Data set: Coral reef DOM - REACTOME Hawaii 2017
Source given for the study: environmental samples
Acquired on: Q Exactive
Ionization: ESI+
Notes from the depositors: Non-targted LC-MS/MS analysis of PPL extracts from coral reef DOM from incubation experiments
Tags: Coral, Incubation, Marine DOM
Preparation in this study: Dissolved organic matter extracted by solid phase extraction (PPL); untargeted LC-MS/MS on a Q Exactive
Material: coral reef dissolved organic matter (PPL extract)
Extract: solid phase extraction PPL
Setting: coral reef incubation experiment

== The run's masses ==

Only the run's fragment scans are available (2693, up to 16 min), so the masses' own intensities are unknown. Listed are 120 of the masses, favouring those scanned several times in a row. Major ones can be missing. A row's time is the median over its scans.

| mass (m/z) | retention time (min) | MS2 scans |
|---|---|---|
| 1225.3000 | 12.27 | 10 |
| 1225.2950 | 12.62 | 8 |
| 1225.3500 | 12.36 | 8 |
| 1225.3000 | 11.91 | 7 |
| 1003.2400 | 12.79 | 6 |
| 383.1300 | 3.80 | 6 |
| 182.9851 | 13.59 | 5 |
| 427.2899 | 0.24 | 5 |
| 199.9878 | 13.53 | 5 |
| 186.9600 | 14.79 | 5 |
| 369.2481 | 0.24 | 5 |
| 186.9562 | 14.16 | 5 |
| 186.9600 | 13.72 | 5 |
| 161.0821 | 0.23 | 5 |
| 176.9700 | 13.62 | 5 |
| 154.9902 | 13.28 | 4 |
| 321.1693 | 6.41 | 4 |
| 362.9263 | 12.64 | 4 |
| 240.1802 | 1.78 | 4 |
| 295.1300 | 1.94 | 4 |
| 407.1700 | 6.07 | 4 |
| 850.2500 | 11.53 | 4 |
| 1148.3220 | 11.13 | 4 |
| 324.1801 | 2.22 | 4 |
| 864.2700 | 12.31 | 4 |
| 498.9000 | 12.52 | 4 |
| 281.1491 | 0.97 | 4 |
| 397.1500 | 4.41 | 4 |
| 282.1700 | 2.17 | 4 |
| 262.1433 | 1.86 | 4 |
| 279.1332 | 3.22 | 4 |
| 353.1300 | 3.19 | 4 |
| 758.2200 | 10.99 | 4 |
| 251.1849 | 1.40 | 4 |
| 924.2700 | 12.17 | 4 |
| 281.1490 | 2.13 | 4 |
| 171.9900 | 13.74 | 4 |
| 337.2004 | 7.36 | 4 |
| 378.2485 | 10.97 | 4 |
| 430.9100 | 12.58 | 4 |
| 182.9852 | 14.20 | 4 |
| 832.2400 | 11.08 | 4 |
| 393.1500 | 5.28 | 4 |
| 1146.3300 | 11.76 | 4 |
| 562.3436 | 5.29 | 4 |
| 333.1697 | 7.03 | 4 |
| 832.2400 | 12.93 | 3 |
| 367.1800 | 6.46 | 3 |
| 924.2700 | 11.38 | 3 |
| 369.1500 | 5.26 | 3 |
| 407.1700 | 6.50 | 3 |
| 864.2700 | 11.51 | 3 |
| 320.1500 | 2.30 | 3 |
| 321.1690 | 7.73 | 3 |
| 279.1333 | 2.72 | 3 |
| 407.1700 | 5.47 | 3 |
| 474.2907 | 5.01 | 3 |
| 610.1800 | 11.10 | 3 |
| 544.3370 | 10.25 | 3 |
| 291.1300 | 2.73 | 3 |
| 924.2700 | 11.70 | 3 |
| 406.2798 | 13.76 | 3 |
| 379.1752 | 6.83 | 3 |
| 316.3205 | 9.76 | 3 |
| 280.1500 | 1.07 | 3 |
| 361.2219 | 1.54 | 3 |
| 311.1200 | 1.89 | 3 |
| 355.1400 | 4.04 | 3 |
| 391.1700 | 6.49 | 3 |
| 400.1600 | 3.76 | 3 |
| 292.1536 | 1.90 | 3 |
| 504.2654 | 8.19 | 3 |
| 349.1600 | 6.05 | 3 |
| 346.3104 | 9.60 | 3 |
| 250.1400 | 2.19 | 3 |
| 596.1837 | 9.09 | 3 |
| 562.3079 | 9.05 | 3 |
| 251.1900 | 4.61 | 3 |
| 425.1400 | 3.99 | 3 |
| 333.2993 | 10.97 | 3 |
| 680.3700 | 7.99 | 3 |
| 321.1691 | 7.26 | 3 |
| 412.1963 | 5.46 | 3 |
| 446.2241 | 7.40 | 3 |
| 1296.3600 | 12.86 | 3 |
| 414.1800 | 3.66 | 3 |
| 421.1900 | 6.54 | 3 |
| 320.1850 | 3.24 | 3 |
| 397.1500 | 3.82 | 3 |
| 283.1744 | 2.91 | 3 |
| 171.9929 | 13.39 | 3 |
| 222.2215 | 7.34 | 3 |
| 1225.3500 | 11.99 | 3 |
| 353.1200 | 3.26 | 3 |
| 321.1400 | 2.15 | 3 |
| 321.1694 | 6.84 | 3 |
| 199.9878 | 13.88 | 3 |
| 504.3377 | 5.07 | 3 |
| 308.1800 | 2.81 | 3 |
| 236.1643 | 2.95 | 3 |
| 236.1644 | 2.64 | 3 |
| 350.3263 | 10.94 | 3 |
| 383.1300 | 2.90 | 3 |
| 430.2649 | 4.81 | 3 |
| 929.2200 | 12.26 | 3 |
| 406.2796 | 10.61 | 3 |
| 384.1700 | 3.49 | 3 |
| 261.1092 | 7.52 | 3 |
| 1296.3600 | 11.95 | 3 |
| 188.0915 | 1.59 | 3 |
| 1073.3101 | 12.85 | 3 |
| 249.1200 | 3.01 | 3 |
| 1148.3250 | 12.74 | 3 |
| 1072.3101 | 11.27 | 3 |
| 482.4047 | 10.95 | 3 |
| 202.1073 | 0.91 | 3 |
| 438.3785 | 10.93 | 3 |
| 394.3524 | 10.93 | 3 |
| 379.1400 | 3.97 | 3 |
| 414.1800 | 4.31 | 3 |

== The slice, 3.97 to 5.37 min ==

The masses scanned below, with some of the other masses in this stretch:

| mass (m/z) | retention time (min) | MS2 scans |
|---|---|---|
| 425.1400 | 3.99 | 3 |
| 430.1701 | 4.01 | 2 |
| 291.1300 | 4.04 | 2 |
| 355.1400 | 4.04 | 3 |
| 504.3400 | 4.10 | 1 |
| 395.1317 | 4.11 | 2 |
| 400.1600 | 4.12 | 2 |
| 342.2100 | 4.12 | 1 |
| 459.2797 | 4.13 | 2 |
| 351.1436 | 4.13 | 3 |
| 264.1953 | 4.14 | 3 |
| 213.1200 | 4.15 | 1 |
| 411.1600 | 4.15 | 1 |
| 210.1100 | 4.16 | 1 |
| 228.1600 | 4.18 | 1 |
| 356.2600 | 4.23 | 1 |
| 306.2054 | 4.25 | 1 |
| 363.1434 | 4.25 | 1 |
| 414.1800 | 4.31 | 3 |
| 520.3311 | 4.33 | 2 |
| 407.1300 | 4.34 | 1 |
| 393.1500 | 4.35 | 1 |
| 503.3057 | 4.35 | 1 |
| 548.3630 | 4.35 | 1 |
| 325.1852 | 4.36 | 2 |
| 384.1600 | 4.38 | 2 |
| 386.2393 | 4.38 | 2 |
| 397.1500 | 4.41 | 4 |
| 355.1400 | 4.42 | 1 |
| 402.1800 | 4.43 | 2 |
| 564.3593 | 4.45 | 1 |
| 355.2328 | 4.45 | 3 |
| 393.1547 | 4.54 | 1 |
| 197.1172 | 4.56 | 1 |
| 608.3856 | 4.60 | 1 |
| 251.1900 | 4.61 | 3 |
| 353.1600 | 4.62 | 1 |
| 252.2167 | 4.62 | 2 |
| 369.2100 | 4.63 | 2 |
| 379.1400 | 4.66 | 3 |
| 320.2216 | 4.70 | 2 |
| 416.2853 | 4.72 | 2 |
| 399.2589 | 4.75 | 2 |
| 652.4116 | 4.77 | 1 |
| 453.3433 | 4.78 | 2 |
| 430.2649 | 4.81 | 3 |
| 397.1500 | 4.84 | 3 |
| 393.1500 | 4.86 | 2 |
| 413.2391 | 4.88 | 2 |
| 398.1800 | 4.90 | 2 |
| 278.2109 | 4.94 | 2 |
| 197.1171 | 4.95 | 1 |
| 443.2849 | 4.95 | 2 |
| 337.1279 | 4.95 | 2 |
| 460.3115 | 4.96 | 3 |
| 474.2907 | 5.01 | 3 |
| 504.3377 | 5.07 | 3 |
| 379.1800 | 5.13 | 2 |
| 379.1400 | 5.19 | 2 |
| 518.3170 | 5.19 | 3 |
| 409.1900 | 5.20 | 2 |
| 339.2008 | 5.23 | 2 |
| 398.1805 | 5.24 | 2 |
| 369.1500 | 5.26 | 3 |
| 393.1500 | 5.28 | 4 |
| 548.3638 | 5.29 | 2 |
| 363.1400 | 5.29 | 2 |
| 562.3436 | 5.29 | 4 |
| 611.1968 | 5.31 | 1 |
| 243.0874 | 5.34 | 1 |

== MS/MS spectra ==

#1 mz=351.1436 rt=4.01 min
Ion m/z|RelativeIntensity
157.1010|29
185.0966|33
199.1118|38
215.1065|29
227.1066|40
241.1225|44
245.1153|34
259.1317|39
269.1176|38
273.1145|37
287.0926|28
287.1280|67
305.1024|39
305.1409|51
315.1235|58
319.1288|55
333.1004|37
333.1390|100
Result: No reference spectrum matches. No formula scored well. By mass alone: 157.1010 C12H13+.

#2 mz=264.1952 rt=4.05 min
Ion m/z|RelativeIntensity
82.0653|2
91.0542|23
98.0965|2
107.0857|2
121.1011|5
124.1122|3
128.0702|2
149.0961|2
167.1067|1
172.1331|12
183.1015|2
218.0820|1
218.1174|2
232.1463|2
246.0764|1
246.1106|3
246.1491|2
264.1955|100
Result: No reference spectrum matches. No formula scored well. By mass alone: 172.1331 C9H18NO2+, 167.1067 C10H15O2+, 149.0961 C10H13O+, 128.0702 C6H10NO2+, 124.1122 C8H14N+, 121.1011 C9H13+, 107.0857 C8H11+, 98.0965 C6H12N+, 91.0542 C7H7+, 82.0653 C5H8N+. Possible markers: 91.0542 (benzyl or tropylium).

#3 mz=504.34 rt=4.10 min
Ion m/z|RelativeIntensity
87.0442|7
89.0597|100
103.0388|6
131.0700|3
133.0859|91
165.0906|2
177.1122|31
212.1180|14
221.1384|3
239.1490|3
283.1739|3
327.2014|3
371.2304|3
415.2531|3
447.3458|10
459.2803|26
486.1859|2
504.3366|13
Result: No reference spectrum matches. No formula scored well. By mass alone: 133.0859 C6H13O3+, 103.0388 C4H7O3+, 89.0597 C4H9O2+, 87.0442 C4H7O2+. Possible markers: 133.0859 (polyethylene glycol unit), 89.0597 (polyethylene glycol unit).

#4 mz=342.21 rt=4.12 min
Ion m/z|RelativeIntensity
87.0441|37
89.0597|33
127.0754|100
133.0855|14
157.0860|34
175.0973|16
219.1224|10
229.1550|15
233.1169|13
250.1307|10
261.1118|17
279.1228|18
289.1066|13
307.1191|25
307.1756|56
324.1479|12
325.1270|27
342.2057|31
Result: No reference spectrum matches. No formula scored well. By mass alone: 157.0860 C8H13O3+, 133.0855 C6H13O3+, 127.0754 C7H11O2+, 89.0597 C4H9O2+, 87.0441 C4H7O2+. Possible markers: 89.0597 (polyethylene glycol unit).

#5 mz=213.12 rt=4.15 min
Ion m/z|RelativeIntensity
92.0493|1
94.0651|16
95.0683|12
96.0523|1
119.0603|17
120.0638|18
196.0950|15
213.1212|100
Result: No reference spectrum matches. No formula scored well.

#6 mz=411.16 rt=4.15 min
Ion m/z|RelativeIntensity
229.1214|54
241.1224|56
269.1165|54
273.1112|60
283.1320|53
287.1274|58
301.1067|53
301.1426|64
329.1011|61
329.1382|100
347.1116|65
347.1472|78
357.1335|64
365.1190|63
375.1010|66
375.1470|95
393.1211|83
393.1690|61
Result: Likely calcium adduct ion: CaC15H33NO7S+.

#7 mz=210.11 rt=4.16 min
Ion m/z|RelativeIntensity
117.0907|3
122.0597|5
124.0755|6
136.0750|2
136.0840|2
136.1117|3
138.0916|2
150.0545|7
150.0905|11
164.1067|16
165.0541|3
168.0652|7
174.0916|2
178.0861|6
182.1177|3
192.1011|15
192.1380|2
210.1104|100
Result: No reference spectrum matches. No formula scored well. By mass alone: 150.0545 C8H8NO2+, 138.0916 C8H12NO+, 117.0907 C6H13O2+.

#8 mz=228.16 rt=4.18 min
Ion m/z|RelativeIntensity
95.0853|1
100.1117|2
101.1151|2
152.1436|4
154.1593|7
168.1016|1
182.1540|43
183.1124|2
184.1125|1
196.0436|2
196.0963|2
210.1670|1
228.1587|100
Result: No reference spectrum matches. No formula scored well. By mass alone: 154.1593 C10H20N+, 152.1436 C10H18N+, 100.1117 C6H14N+.

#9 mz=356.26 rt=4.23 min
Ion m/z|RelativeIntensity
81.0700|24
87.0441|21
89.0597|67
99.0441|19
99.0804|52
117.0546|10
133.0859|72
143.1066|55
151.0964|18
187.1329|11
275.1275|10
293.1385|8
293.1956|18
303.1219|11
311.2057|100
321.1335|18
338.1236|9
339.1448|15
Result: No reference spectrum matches. No formula scored well. By mass alone: 151.0964 C6H15O4+, 143.1066 C8H15O2+, 133.0859 C6H13O3+, 117.0546 C5H9O3+, 99.0804 C6H11O+, 99.0441 C5H7O2+, 89.0597 C4H9O2+, 87.0441 C4H7O2+, 81.0700 C6H9+. Possible markers: 133.0859 (polyethylene glycol unit), 89.0597 (polyethylene glycol unit).

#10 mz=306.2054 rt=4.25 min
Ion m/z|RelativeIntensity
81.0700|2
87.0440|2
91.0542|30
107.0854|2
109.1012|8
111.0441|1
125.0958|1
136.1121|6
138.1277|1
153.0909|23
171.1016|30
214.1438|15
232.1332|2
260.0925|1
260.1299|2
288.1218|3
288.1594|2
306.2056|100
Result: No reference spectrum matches. No formula scored well. By mass alone: 171.1016 C9H15O3+, 136.1121 C9H14N+, 109.1012 C8H13+, 107.0854 C8H11+, 91.0542 C7H7+, 87.0440 C4H7O2+, 81.0700 C6H9+. Possible markers: 91.0542 (benzyl or tropylium).

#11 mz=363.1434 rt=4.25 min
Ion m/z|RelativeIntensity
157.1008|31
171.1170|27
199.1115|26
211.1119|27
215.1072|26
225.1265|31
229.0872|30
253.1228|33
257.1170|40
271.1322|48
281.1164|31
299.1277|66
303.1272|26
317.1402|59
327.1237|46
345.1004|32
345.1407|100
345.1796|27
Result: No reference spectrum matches. No formula scored well. By mass alone: 171.1170 C13H15+, 157.1008 C12H13+.

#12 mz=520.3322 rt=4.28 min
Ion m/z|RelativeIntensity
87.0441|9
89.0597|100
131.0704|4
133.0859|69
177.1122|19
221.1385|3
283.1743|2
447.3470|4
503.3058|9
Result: Putatively undecaethylene glycol (C22H46O12, [M+NH4]+): OCCOCCOCCOCCOCCOCCOCCOCCOCCOCCOCCO. (Organic oxygen compounds / Organooxygen compounds).
Annotated peaks:
87.0441: C4H7O2+
89.0597: C4H9O2+ (piece *CCOCCO)
131.0704: C6H11O3+
133.0859: C6H13O3+ (piece *CCOCCOCCO)
177.1122: C8H17O4+ (piece *CCOCCOCCOCCO)
221.1385: C10H21O5+ (piece *CCOCCOCCOCCOCCO)
503.3058: C22H47O12+ loss of NH3

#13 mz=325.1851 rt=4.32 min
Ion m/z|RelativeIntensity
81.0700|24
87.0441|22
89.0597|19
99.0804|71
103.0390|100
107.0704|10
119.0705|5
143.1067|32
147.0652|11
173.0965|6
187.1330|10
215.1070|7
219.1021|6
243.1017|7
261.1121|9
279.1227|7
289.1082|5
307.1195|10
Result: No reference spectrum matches. No formula scored well. By mass alone: 147.0652 C6H11O4+, 143.1067 C8H15O2+, 119.0705 C5H11O3+, 107.0704 C4H11O3+, 103.0390 C4H7O3+, 99.0804 C6H11O+, 89.0597 C4H9O2+, 87.0441 C4H7O2+, 81.0700 C6H9+. Possible markers: 89.0597 (polyethylene glycol unit).

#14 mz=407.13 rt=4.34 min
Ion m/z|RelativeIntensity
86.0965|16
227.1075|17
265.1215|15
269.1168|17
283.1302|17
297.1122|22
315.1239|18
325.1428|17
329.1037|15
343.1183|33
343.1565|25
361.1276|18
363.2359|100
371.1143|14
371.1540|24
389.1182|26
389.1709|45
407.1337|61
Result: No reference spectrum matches. No formula scored well. By mass alone: 86.0965 C5H12N+. Possible markers: 86.0965 (leucine or isoleucine immonium).

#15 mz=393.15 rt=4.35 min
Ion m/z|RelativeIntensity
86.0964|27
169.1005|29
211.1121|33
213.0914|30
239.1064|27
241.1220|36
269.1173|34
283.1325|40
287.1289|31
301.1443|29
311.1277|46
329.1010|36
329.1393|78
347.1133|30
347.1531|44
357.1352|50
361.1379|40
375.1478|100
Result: Likely calcium adduct ion: CaC15H31NO6S+.

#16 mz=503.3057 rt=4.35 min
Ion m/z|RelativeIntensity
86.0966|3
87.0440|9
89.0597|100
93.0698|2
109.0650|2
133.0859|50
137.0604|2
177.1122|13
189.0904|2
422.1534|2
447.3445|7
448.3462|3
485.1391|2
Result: Appears at about the same time as scan 12, and the two masses fit one molecule, C22H46O12, as [M+NH4]+ there and [M+H]+ here. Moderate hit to undecaethylene glycol, OCCOCCOCCOCCOCCOCCOCCOCCOCCOCCOCCO; C22H46O12 as [M+H]+. The formula is firmer than the structure. Belongs to Organic oxygen compounds / Organooxygen compounds.
Annotated peaks:
87.0440: C4H7O2+
89.0597: C4H9O2+
133.0859: C6H13O3+
177.1122: C8H17O4+

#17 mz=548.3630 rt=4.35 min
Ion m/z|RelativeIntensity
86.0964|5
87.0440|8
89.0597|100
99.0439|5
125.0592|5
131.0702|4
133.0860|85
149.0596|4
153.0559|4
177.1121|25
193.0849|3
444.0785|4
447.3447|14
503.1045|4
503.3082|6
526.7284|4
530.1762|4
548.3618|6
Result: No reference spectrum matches. No formula scored well. By mass alone: 133.0860 C6H13O3+, 99.0439 C5H7O2+, 89.0597 C4H9O2+, 87.0440 C4H7O2+. Possible markers: 133.0860 (polyethylene glycol unit), 89.0597 (polyethylene glycol unit).

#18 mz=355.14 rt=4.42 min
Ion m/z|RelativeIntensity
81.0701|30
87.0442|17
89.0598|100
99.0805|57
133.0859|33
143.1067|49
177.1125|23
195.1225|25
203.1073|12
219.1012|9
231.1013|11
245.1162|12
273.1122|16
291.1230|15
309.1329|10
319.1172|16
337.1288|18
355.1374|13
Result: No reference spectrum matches. No formula scored well. By mass alone: 143.1067 C8H15O2+, 133.0859 C6H13O3+, 99.0805 C6H11O+, 89.0598 C4H9O2+, 87.0442 C4H7O2+, 81.0701 C6H9+. Possible markers: 133.0859 (polyethylene glycol unit), 89.0598 (polyethylene glycol unit).

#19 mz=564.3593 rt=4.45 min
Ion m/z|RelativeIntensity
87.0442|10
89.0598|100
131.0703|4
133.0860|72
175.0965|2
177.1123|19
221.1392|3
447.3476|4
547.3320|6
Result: Level 2: dodecaethylene glycol | C24H50O13 | [M+NH4]+ | OCCOCCOCCOCCOCCOCCOCCOCCOCCOCCOCCOCCO. Class: Organooxygen compounds.
Annotated peaks:
87.0442: C4H7O2+
89.0598: C4H9O2+ (piece *CCOCCO)
131.0703: C6H11O3+
133.0860: C6H13O3+ (piece *CCOCCOCCO)
175.0965: C8H15O4+
177.1123: C8H17O4+ (piece *CCOCCOCCOCCO)
221.1392: C10H21O5+ (piece *CCOCCOCCOCCOCCO)
547.3320: C24H51O13+ loss of NH3

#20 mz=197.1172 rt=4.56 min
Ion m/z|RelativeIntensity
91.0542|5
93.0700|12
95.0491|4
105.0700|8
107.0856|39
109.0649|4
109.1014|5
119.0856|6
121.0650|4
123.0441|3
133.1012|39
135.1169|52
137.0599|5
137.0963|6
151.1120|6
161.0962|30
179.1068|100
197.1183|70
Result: Neutral formula C11H16O3 ([M+H]+); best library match Loliolide, SMILES CC1(C)CC(O)CC2(C)OC(=O)C=C12. Belongs to Organoheterocyclic compounds > Benzofurans.
Annotated peaks:
91.0542: C7H7+
93.0700: C7H9+
95.0491: C6H7O+
105.0700: C8H9+ loss of C3H8O3
107.0856: C8H11+ loss of C3H6O3
109.0649: C7H9O+ loss of C4H8O2
109.1014: C8H13+ loss of C3H4O3
119.0856: C9H11+ loss of C2H6O3
121.0650: C8H9O+ loss of C3H8O2
123.0441: C7H7O2+ loss of C4H10O
133.1012: C10H13+ loss of CH2O2 + H2O
135.1169: C10H15+ loss of CH2O3
137.0599: C8H9O2+ loss of C3H8O
137.0963: C9H13O+ loss of C2H4O2
151.1120: C10H15O+ loss of CH2O2
161.0962: C11H13O+ loss of 2 H2O
179.1068: C11H15O2+ loss of H2O
197.1183: C11H17O3+ (precursor)

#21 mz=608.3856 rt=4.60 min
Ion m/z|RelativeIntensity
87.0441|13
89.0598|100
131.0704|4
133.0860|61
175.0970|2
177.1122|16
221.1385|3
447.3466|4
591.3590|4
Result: Level 3: C26H54O14 | [M+NH4]+ | HO-PEG13-OH or isomer | OCCOCCOCCOCCOCCOCCOCCOCCOCCOCCOCCOCCOCCO.
Annotated peaks:
87.0441: C4H7O2+
89.0598: C4H9O2+
133.0860: C6H13O3+
177.1122: C8H17O4+
221.1385: C10H21O5+

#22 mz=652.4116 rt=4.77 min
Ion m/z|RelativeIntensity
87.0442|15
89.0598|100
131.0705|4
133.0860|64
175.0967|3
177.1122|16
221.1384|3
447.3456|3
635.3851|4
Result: Level 3: C28H58O15 | [M+NH4]+ | HO-PEG14-OH or isomer | OCCOCCOCCOCCOCCOCCOCCOCCOCCOCCOCCOCCOCCOCCO.
Annotated peaks:
87.0442: C4H7O2+
89.0598: C4H9O2+
131.0705: C6H11O3+
133.0860: C6H13O3+
175.0967: C8H15O4+
177.1122: C8H17O4+
221.1384: C10H21O5+
635.3851: C28H59O15+ loss of NH3

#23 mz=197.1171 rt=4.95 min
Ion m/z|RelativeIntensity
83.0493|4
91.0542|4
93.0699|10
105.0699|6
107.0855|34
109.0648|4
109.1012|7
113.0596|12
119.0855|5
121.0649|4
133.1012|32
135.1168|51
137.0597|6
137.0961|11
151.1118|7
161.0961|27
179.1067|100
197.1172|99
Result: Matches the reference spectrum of Loliolide. Formula C11H16O3, ion [M+H]+, structure C12(C)CC(O)CC(C)(C)C1=CC(=O)O2. Compound class: Organoheterocyclic compounds / Benzofurans.
Annotated peaks:
83.0493: C5H7O+
91.0542: C7H7+
93.0699: C7H9+
105.0699: C8H9+ loss of C3H8O3
107.0855: C8H11+ loss of C3H6O3
109.0648: C7H9O+ loss of C4H8O2
109.1012: C8H13+ loss of C3H4O3
113.0596: C6H9O2+ loss of C5H8O
119.0855: C9H11+ loss of C2H6O3
121.0649: C8H9O+ loss of C3H8O2
133.1012: C10H13+ loss of CH2O2 + H2O
135.1168: C10H15+ loss of CH2O3
137.0597: C8H9O2+ loss of C3H8O
137.0961: C9H13O+ loss of C2H4O2
151.1118: C10H15O+ loss of CH2O2
161.0961: C11H13O+ loss of 2 H2O
179.1067: C11H15O2+ loss of H2O
197.1172: C11H17O3+ (precursor)

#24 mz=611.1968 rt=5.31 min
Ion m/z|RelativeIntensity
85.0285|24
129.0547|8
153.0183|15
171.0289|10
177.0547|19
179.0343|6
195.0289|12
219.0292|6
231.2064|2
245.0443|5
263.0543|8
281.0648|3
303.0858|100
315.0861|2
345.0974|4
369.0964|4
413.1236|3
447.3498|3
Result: Neutral formula C28H34O15 ([M+H]+); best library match Hesperidin, SMILES COc1ccc(C2CC(=O)c3c(O)cc(OC4OC(COC5OC(C)C(O)C(O)C5O)C(O)C(O)C4O)cc3O2)cc1O. The spectrum does not separate it from Neohesperidin (COc1ccc(C2CC(=O)c3c(O)cc(OC4OC(CO)C(O)C(O)C4OC4OC(C)C(O)C(O)C4O)cc3O2)cc1O). Class: Phenylpropanoids and polyketides / Flavonoids.
Annotated peaks:
85.0285: C4H5O2+
129.0547: C6H9O3+
153.0183: C7H5O4+
177.0547: C10H9O3+
179.0343: C9H7O4+
195.0289: C9H7O5+
219.0292: C11H7O5+
245.0443: C13H9O5+
263.0543: C13H11O6+
281.0648: C13H13O7+
303.0858: C16H15O6+
315.0861: C17H15O6+
345.0974: C18H17O7+
369.0964: C20H17O7+
413.1236: C22H21O8+

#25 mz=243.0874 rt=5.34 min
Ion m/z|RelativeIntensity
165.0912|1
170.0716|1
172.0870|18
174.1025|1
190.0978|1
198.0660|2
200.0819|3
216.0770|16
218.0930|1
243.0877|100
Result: C12H10N4O2, seen as [M+H]+. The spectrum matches lumichrome, Cc1cc2nc3[nH]c(=O)[nH]c(=O)c3nc2cc1C (MSI level 2).
Annotated peaks:
172.0870: C10H10N3+ loss of C2HNO2
198.0660: C11H8N3O+ loss of CH3NO
200.0819: C11H10N3O+ loss of HNCO
216.0770: C11H10N3O2+ loss of HCN
243.0877: C12H11N4O2+ (precursor)

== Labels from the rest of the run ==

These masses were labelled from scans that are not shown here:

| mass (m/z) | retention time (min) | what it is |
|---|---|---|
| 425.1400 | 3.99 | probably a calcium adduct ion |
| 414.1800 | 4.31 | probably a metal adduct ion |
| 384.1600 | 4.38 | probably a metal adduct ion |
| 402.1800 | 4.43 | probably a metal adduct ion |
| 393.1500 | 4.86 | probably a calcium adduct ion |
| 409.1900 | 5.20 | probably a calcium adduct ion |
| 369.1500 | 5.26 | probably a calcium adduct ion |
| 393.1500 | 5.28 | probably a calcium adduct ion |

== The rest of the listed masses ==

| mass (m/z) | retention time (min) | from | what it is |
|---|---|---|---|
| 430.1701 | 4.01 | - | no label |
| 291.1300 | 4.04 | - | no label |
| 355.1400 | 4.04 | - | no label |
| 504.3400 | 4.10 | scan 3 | no label |
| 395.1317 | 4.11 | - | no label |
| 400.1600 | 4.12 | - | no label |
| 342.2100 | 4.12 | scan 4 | no label |
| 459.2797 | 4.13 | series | probably a PEG-type polymer or detergent, in a series with steps of C2H4O |
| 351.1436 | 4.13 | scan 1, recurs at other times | no label (perhaps background, or a peak's tail) |
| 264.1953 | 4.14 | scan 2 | no label |
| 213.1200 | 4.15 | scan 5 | no label |
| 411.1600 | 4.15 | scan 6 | probably a calcium adduct ion |
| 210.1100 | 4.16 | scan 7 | no label |
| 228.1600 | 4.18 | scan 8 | no label |
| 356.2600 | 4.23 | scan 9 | no label |
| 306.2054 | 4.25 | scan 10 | no label |
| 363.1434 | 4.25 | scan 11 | no label |
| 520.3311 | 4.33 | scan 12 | putatively undecaethylene glycol, C22H46O12 [M+NH4]+, usually a lab contaminant |
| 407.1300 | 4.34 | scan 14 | no label |
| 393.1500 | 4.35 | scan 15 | probably a calcium adduct ion |
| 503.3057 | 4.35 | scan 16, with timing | probably [M+H]+ of the molecule that gives 520.3311 (putatively undecaethylene glycol), usually a lab contaminant |
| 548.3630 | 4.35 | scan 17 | no label |
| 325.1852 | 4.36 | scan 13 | no label |
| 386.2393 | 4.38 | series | probably a PEG-type polymer or detergent, in a series with steps of C2H4O |
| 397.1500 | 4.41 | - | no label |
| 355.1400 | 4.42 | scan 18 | no label |
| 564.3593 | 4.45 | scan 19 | putatively dodecaethylene glycol, C24H50O13 [M+NH4]+, usually a lab contaminant |
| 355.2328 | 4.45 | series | probably a PEG-type polymer or detergent, in a series with steps of C2H4O |
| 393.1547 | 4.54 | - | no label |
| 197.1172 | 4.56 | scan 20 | putatively Loliolide, C11H16O3 [M+H]+ |
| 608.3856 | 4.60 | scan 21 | tentatively HO-PEG13-OH or an isomer, C26H54O14 [M+NH4]+, usually a lab contaminant |
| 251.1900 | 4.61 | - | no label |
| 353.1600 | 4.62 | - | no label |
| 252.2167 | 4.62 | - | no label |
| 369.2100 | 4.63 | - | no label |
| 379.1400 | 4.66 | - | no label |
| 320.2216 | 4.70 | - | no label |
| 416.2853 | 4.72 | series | probably a PEG-type polymer or detergent, in a series with steps of C2H4O |
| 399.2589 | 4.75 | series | probably a PEG-type polymer or detergent, in a series with steps of C2H4O |
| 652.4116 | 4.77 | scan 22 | tentatively HO-PEG14-OH or an isomer, C28H58O15 [M+NH4]+, usually a lab contaminant |
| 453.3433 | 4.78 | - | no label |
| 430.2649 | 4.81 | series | probably a PEG-type polymer or detergent, in a series with steps of C2H4O |
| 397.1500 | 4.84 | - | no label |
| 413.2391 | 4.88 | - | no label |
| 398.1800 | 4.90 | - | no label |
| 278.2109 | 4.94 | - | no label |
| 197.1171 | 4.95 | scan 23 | putatively Loliolide, C11H16O3 [M+H]+ |
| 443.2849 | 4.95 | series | probably a PEG-type polymer or detergent, in a series with steps of C2H4O |
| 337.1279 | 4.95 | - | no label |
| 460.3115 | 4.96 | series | probably a PEG-type polymer or detergent, in a series with steps of C2H4O |
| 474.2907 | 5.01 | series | probably a PEG-type polymer or detergent, in a series with steps of C2H4O |
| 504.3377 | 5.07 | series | probably a PEG-type polymer or detergent, in a series with steps of C2H4O |
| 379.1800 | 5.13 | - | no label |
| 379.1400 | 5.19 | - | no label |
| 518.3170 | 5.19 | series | probably a PEG-type polymer or detergent, in a series with steps of C2H4O |
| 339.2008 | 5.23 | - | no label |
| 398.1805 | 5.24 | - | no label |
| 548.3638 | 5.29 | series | probably a PEG-type polymer or detergent, in a series with steps of C2H4O |
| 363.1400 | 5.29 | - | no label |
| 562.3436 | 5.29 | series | probably a PEG-type polymer or detergent, in a series with steps of C2H4O |
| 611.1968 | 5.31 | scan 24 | putatively Hesperidin or an isomer, C28H34O15 [M+H]+ |
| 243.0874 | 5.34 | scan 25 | putatively lumichrome, C12H10N4O2 [M+H]+ |

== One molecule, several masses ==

- At 4.33 min, 2 masses probably come from one molecule, putatively undecaethylene glycol (C22H46O12), usually a lab contaminant: 520.3311 [M+NH4]+ and 503.3057 [M+H]+.